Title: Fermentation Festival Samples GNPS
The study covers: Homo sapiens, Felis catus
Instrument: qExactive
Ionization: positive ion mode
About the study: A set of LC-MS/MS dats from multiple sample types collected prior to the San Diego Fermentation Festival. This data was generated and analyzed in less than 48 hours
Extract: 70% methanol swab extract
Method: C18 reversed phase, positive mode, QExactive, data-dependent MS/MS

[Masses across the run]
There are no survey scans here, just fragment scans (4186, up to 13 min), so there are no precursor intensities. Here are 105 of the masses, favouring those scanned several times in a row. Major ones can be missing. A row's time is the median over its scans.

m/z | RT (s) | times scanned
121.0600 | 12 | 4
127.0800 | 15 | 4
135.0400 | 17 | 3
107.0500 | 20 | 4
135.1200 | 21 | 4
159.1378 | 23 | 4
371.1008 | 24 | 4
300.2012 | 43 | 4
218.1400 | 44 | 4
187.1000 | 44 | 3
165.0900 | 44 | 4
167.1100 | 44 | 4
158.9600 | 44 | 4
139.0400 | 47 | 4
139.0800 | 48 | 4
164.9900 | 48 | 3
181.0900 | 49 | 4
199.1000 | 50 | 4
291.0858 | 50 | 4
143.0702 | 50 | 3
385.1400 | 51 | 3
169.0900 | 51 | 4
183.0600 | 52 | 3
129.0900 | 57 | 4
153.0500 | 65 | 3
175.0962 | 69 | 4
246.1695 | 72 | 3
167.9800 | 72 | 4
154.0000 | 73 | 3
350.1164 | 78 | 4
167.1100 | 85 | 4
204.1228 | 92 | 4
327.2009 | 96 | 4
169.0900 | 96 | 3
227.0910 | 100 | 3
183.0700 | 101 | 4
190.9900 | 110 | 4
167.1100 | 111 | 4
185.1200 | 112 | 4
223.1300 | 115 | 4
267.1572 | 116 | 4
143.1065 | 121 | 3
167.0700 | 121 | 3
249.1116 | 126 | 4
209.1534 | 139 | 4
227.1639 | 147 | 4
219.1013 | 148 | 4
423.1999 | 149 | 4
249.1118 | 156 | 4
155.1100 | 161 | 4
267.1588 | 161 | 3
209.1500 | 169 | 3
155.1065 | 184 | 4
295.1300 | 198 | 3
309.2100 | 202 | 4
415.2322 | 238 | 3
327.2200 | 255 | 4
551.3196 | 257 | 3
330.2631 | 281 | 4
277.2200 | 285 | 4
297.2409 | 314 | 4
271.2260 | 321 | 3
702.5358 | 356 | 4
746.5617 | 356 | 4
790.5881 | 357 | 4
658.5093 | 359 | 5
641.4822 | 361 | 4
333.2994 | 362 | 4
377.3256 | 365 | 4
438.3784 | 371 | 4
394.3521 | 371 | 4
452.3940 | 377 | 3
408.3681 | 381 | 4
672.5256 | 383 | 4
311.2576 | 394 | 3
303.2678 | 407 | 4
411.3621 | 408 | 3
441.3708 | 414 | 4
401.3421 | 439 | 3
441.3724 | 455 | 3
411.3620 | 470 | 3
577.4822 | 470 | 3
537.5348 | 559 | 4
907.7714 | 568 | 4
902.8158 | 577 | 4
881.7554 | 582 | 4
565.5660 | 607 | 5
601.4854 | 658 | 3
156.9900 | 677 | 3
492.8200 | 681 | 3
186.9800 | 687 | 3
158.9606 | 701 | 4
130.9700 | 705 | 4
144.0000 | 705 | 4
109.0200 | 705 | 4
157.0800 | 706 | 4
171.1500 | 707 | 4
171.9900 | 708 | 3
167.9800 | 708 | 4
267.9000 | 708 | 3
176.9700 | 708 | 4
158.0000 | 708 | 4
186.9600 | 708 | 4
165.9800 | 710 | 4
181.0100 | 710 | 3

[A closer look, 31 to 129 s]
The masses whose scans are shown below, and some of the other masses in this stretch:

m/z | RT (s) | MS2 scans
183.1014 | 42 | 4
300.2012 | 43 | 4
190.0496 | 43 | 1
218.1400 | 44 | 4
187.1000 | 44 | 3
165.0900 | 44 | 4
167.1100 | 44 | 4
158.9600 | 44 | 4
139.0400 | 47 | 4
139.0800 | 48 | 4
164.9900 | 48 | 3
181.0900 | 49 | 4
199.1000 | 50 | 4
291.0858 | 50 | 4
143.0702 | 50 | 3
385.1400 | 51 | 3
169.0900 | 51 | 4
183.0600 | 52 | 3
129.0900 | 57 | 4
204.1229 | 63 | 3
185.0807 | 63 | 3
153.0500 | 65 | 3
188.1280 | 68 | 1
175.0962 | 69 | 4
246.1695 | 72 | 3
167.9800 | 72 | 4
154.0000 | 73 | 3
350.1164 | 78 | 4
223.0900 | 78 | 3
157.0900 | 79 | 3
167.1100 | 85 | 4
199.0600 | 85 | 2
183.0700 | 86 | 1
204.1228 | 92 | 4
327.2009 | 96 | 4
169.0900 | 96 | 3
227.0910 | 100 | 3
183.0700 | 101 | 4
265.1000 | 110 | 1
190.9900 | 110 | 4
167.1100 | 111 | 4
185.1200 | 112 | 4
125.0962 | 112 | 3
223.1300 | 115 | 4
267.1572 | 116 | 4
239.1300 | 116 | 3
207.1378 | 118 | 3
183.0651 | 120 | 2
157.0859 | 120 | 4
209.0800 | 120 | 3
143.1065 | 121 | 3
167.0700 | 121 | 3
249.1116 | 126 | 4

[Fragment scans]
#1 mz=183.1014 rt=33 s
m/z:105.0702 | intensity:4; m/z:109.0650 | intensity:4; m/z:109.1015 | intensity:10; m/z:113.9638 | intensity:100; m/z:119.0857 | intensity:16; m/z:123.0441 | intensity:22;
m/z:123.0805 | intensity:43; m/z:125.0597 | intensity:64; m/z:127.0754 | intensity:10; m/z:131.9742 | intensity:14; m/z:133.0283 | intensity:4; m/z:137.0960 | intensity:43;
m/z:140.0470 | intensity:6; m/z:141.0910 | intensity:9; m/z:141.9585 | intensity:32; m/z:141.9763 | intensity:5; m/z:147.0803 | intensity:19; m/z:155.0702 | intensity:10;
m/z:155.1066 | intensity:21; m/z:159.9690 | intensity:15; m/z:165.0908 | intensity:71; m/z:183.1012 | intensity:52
Low-mass fragments fit 155.1066 C9H15O2+, 155.0702 C8H11O3+, 141.0910 C8H13O2+, 137.0960 C9H13O+, 127.0754 C7H11O2+, 125.0597 C7H9O2+, 123.0805 C8H11O+, 123.0441 C7H7O2+, 119.0857 C9H11+, 109.1015 C8H13+.

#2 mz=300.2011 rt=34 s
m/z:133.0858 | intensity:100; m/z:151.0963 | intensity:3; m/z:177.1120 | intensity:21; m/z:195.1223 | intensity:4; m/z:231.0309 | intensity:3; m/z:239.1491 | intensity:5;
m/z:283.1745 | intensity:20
Unknown.

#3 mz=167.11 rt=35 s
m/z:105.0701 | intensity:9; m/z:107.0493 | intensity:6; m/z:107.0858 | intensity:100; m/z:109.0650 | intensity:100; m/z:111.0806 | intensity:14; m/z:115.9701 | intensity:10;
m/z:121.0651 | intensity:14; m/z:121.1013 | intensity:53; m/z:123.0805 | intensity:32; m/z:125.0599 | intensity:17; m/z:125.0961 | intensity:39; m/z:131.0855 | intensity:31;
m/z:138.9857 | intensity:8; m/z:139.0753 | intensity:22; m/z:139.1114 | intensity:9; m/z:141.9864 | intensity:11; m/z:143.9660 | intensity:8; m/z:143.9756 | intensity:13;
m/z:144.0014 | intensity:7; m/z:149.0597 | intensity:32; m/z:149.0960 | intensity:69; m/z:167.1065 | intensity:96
Unknown.

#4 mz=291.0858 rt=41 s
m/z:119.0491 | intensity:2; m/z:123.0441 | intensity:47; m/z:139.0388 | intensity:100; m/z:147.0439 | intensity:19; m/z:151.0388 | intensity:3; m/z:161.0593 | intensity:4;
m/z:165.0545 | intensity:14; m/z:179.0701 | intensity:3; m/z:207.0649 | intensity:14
Putatively epicatechin (C15H14O6, [M+H]+): Oc1cc(O)c2c(c1)OC(c1ccc(O)c(O)c1)C(O)C2 The isomer 3`,4,4`,5,7-Pentahydroxyflavan (Oc1cc(O)c2c(c1)OC(c1ccc(O)c(O)c1)CC2O) fits about as well.
Peak assignments:
  119.0491: C8H7O+
  123.0441: C7H7O2+
  139.0388: C7H7O3+
  147.0439: C9H7O2+
  151.0388: C8H7O3+
  161.0593: C10H9O2+
  165.0545: C9H9O3+
  179.0701: C10H11O3+
  207.0649: C11H11O4+ (C4H4O2 lost)

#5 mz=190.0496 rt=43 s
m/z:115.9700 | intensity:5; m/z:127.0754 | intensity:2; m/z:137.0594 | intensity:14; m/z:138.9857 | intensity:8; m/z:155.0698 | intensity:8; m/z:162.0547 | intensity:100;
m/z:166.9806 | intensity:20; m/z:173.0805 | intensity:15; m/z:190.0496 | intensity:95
No annotation.

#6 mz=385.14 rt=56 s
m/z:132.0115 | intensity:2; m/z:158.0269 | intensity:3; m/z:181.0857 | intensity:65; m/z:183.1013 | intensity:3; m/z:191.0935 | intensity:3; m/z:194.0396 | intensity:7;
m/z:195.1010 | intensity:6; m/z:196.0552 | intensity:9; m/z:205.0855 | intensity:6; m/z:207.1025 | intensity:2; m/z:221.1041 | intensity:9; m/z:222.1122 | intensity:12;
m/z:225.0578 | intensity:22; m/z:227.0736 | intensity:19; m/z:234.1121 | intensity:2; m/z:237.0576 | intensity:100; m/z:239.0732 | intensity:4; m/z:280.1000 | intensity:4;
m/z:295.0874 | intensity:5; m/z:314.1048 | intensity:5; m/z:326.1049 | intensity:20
No annotation.

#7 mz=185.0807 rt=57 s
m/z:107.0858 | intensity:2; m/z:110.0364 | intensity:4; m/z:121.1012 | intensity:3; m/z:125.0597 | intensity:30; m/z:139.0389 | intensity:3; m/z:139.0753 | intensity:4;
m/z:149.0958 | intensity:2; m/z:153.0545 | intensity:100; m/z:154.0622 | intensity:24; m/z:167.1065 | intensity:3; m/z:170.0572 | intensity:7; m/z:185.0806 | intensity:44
3,4,5-Trimethoxyphenol, C9H12O4, [M+H]+, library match (level 2). SMILES COc1cc(O)cc(OC)c1OC.
Peak assignments:
  125.0597: C7H9O2+ (C2H4O2 lost)
  139.0389: C7H7O3+ (C2H6O lost)
  153.0545: C8H9O3+ (CH4O lost)
  154.0622: C8H10O3+•
  185.0806: precursor

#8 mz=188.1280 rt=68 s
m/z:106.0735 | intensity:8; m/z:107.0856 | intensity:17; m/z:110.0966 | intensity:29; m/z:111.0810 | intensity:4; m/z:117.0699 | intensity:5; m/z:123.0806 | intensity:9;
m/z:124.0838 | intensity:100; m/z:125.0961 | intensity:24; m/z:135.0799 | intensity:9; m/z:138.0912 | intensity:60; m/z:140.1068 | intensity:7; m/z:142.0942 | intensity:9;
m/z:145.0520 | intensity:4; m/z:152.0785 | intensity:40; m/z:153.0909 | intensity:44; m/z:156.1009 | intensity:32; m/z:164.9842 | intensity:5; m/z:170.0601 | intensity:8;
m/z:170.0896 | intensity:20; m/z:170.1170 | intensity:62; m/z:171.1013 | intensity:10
Low-mass fragments fit 171.1013 C9H15O3+, 140.1068 C8H14NO+, 125.0961 C8H13O+, 110.0966 C7H12N+.

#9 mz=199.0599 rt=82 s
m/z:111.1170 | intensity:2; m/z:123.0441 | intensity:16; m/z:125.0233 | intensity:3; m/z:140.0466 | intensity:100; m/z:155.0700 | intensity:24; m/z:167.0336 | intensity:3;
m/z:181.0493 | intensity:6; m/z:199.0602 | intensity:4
Neutral formula C9H10O5 ([M+H]+); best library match Syringic acid, SMILES COc1cc(C(=O)O)cc(OC)c1O.
Peak assignments:
  123.0441: C7H7O2+ (C2H4O3 lost)
  125.0233: C6H5O3+ (C3H6O2 lost)
  140.0466: C7H8O3+•
  155.0700: C8H11O3+ (CO2 lost)
  167.0336: C8H7O4+ (CH4O lost)
  181.0493: C9H9O4+ (H2O lost)
  199.0602: precursor

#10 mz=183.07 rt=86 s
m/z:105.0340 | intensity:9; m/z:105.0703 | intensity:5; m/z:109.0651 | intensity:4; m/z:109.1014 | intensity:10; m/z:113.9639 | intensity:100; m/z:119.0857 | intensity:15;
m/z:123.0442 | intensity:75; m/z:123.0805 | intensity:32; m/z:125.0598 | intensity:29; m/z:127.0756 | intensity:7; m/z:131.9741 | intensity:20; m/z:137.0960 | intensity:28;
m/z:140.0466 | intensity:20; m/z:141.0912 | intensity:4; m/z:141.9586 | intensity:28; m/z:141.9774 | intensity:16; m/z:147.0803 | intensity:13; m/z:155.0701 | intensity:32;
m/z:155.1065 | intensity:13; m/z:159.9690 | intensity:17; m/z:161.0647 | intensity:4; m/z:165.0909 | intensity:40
Low-mass fragments fit 137.0960 C9H13O+, 123.0805 C8H11O+, 119.0857 C9H11+, 109.1014 C8H13+.

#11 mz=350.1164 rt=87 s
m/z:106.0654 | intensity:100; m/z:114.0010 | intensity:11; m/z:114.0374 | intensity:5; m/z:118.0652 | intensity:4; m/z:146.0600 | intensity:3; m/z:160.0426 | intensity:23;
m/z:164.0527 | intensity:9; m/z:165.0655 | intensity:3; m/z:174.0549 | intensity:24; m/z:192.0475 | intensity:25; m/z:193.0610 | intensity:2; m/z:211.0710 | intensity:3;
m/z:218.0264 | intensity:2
Ampicillin, C16H19N3O4S, [M+H]+, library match (level 2). SMILES CC1(C)SC2C(NC(=O)C(N)c3ccccc3)C(=O)N2C1C(=O)O.
Peak assignments:
  106.0654: C7H8N+ (*C(N)c1ccccc1)
  114.0010: C4H4NOS+
  114.0374: C5H8NS+
  118.0652: C8H8N+
  146.0600: C9H8NO+
  160.0426: C6H10NO2S+
  164.0527: C9H10NS+
  165.0655: C8H9N2O2+
  174.0549: C10H8NO2+
  192.0475: C10H10NOS+
  193.0610: C9H9N2O3+
  211.0710: C9H11N2O4+
  218.0264: C11H8NO2S+

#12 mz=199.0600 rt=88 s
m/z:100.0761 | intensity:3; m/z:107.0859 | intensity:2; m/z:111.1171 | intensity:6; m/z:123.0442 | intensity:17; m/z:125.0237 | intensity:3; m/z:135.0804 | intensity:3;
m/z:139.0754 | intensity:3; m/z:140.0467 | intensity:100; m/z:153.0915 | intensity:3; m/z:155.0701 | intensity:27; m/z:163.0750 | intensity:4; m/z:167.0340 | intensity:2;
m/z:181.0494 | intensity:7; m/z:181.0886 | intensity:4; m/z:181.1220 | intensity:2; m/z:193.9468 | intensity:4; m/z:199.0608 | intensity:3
Formula C9H10O5, ion [M+H]+. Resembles Syringic acid (COc1cc(C(=O)O)cc(OC)c1O) but not peak for peak; possibly an isomer.
Peak assignments:
  123.0442: C7H7O2+ (C2H4O3 lost)
  125.0237: C6H5O3+ (C3H6O2 lost)
  140.0467: C7H8O3+•
  155.0701: C8H11O3+ (CO2 lost)
  167.0340: C8H7O4+ (CH4O lost)
  181.0494: C9H9O4+ (H2O lost)
  199.0608: precursor

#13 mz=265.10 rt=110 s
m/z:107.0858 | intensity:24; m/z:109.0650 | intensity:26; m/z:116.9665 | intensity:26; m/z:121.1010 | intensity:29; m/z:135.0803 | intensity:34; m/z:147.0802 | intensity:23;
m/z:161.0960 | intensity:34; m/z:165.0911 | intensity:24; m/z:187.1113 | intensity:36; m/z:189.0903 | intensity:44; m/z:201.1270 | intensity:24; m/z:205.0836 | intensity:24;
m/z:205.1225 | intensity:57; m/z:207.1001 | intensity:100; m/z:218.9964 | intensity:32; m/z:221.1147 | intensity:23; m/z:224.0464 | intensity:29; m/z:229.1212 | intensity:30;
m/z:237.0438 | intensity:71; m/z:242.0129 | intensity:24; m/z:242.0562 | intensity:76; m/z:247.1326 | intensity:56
Low-mass fragments fit 165.0911 C10H13O2+, 135.0803 C9H11O+, 109.0650 C7H9O+, 107.0858 C8H11+.

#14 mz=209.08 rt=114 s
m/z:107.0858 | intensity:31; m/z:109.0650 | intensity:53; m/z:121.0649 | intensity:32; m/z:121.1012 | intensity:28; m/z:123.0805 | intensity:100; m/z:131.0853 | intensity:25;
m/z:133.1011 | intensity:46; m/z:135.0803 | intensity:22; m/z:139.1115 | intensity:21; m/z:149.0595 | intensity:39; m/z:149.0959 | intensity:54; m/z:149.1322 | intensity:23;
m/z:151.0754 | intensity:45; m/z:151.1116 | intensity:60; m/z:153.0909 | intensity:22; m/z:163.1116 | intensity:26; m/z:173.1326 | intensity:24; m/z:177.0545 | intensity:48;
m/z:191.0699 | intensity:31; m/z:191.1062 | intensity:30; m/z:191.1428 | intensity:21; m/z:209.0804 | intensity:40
C11H14O5, seen as [M+H-H2O]+. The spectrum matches Genipin, C1C=C(CO)C2C(O)OC=C(C(=O)OC)C12 (MSI level 2).
Peak assignments:
  107.0858: C8H11+
  109.0650: C7H9O+
  121.0649: C8H9O+ (C3H4O3 lost)
  123.0805: C8H11O+ (C3H2O3 lost)
  131.0853: C10H11+ (CH2O4 lost)
  135.0803: C9H11O+ (C2H2O3 lost)
  149.0595: C9H9O2+ (C2H4O2 lost)
  151.0754: C9H11O2+ (C2H2O2 lost)
  153.0909: C9H13O2+ (C2O2 lost)
  177.0545: C10H9O3+ (CH4O lost)
  191.0699: C11H11O3+ (H2O lost)
  209.0804: precursor

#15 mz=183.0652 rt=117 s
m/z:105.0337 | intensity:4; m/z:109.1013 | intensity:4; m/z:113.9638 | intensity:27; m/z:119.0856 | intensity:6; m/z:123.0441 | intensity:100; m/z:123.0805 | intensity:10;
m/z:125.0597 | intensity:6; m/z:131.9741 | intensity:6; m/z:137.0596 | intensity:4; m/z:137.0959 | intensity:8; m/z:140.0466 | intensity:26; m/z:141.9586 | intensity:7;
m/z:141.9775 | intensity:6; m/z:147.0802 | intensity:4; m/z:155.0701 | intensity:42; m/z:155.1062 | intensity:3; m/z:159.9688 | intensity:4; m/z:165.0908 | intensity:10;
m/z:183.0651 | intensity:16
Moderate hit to Syringaldehyde, c1c(C=O)cc(OC)c(O)c1OC; C9H10O4 as [M+H]+. The formula is firmer than the structure.
Peak assignments:
  123.0441: C7H7O2+ (C2H4O2 lost)
  140.0466: C7H8O3+•
  155.0701: C8H11O3+ (CO lost)
  183.0651: precursor

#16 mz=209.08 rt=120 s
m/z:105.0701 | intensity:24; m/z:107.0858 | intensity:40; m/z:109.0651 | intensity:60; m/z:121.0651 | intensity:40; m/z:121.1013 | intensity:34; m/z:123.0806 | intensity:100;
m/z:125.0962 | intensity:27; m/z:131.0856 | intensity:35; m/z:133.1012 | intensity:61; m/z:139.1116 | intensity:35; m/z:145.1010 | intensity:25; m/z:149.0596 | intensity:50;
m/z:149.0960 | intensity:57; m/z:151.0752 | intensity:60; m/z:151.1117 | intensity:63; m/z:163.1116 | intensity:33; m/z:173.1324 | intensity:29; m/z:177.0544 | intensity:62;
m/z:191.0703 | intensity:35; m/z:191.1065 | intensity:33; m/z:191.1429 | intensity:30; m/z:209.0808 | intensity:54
Putatively Genipin (C11H14O5, [M+H-H2O]+): COC(=O)C1=COC(O)C2C(CO)=CCC12.
Peak assignments:
  105.0701: C8H9+
  107.0858: C8H11+
  109.0651: C7H9O+
  121.0651: C8H9O+ (C3H4O3 lost)
  123.0806: C8H11O+ (C3H2O3 lost)
  131.0856: C10H11+ (CH2O4 lost)
  149.0596: C9H9O2+ (C2H4O2 lost)
  151.0752: C9H11O2+ (C2H2O2 lost)
  177.0544: C10H9O3+ (CH4O lost)
  191.0703: C11H11O3+ (H2O lost)
  209.0808: precursor

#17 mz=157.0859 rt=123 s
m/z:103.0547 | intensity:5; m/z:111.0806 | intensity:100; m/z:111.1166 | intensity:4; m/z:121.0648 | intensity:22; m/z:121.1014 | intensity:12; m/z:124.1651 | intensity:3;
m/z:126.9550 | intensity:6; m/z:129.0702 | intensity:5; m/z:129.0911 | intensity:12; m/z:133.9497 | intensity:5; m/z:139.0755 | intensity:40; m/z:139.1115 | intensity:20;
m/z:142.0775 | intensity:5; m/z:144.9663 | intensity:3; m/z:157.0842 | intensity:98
Low-mass fragments fit 139.0755 C8H11O2+, 129.0911 C7H13O2+, 111.0806 C7H11O+.

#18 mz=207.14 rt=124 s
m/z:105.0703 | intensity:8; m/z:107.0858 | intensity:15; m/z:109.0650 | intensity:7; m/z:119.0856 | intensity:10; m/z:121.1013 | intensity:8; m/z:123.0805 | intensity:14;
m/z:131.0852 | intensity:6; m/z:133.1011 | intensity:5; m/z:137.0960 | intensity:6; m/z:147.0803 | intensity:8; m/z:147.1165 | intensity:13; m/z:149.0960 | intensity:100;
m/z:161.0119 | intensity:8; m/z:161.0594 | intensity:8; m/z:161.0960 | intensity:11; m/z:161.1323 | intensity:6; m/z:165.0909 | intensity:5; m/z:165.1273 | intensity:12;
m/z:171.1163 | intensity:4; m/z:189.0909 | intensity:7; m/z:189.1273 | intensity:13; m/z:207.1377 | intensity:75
Low-mass fragments fit 123.0805 C8H11O+, 119.0856 C9H11+, 109.0650 C7H9O+, 107.0858 C8H11+, 105.0703 C8H9+.

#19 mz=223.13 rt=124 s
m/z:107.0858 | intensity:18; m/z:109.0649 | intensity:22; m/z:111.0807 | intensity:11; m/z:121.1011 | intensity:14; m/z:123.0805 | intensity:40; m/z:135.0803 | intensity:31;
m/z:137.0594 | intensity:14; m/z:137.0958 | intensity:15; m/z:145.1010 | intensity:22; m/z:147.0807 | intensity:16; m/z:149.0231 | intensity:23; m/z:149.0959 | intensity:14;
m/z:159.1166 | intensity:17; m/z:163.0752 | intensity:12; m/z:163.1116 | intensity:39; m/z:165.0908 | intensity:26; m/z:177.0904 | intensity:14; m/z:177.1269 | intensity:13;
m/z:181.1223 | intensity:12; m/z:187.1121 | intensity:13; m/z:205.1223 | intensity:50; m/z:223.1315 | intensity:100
Low-mass fragments fit 149.0959 C10H13O+, 111.0807 C7H11O+.

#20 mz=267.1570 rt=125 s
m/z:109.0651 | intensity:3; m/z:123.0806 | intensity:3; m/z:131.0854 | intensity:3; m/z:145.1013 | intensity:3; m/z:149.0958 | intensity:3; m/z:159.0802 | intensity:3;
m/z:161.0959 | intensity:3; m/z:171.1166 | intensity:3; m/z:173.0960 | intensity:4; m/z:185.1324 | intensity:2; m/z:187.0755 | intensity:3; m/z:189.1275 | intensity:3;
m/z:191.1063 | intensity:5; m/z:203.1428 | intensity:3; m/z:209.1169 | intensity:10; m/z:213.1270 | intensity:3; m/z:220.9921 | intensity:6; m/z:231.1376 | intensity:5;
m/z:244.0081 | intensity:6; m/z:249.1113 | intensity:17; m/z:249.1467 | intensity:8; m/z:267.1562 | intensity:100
Low-mass fragments fit 149.0958 C10H13O+.

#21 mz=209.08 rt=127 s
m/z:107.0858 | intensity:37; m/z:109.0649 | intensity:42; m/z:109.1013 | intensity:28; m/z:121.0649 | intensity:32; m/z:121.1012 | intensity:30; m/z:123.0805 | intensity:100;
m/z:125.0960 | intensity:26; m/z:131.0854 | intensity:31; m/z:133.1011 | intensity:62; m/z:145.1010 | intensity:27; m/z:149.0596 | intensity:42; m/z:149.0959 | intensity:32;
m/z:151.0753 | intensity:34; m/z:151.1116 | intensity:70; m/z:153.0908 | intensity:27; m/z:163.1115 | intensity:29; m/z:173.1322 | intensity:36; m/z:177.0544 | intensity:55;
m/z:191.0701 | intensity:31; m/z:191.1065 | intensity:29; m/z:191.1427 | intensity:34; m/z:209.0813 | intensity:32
Level 2: Genipin | C11H14O5 | [M+H-H2O]+ | COC(=O)C1=COC(O)C2C(CO)=CCC12.
Peak assignments:
  107.0858: C8H11+
  109.0649: C7H9O+
  109.1013: C8H13+ (C3O4 lost)
  121.0649: C8H9O+ (C3H4O3 lost)
  123.0805: C8H11O+ (C3H2O3 lost)
  131.0854: C10H11+ (CH2O4 lost)
  149.0596: C9H9O2+ (C2H4O2 lost)
  151.0753: C9H11O2+ (C2H2O2 lost)
  153.0908: C9H13O2+ (C2O2 lost)
  177.0544: C10H9O3+ (CH4O lost)
  191.0701: C11H11O3+ (H2O lost)
  209.0813: precursor

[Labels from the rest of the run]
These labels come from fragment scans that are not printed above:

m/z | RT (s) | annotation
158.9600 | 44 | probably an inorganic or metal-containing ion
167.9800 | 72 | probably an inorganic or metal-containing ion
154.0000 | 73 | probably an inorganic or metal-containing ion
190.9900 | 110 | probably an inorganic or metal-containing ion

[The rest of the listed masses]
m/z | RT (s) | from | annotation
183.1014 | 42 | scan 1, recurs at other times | unassigned (perhaps background, or a peak's tail)
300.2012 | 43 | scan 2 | unassigned
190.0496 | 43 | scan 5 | unassigned
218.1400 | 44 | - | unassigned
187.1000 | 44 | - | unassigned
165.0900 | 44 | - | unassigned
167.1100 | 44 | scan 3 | unassigned
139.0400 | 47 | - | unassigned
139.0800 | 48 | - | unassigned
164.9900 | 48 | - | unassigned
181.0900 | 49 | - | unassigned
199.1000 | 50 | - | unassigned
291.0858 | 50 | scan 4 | putatively epicatechin or an isomer, C15H14O6 [M+H]+
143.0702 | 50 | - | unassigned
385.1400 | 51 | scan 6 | unassigned
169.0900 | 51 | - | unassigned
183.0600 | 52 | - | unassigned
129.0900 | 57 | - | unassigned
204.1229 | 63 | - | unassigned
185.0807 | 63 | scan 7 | putatively 3,4,5-Trimethoxyphenol, C9H12O4 [M+H]+
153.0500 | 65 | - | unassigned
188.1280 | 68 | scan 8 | unassigned
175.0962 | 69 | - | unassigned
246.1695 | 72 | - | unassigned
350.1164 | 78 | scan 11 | putatively Ampicillin, C16H19N3O4S [M+H]+
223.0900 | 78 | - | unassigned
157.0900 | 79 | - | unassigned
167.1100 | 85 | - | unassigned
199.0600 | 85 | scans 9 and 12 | putatively Syringic acid, C9H10O5 [M+H]+
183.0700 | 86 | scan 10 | unassigned
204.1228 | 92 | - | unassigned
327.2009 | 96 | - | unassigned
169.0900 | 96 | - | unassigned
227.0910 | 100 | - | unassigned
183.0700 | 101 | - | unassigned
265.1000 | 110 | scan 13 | unassigned
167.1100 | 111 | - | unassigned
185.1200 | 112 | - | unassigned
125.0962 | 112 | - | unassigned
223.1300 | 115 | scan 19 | unassigned
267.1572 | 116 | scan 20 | unassigned
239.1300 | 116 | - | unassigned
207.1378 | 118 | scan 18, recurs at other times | unassigned (perhaps background, or a peak's tail)
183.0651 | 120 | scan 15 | tentatively Syringaldehyde or an isomer, C9H10O4 [M+H]+
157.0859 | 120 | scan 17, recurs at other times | unassigned (perhaps background, or a peak's tail)
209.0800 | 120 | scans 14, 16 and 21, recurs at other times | putatively Genipin, C11H14O5 [M+H-H2O]+ (perhaps background, or a peak's tail)
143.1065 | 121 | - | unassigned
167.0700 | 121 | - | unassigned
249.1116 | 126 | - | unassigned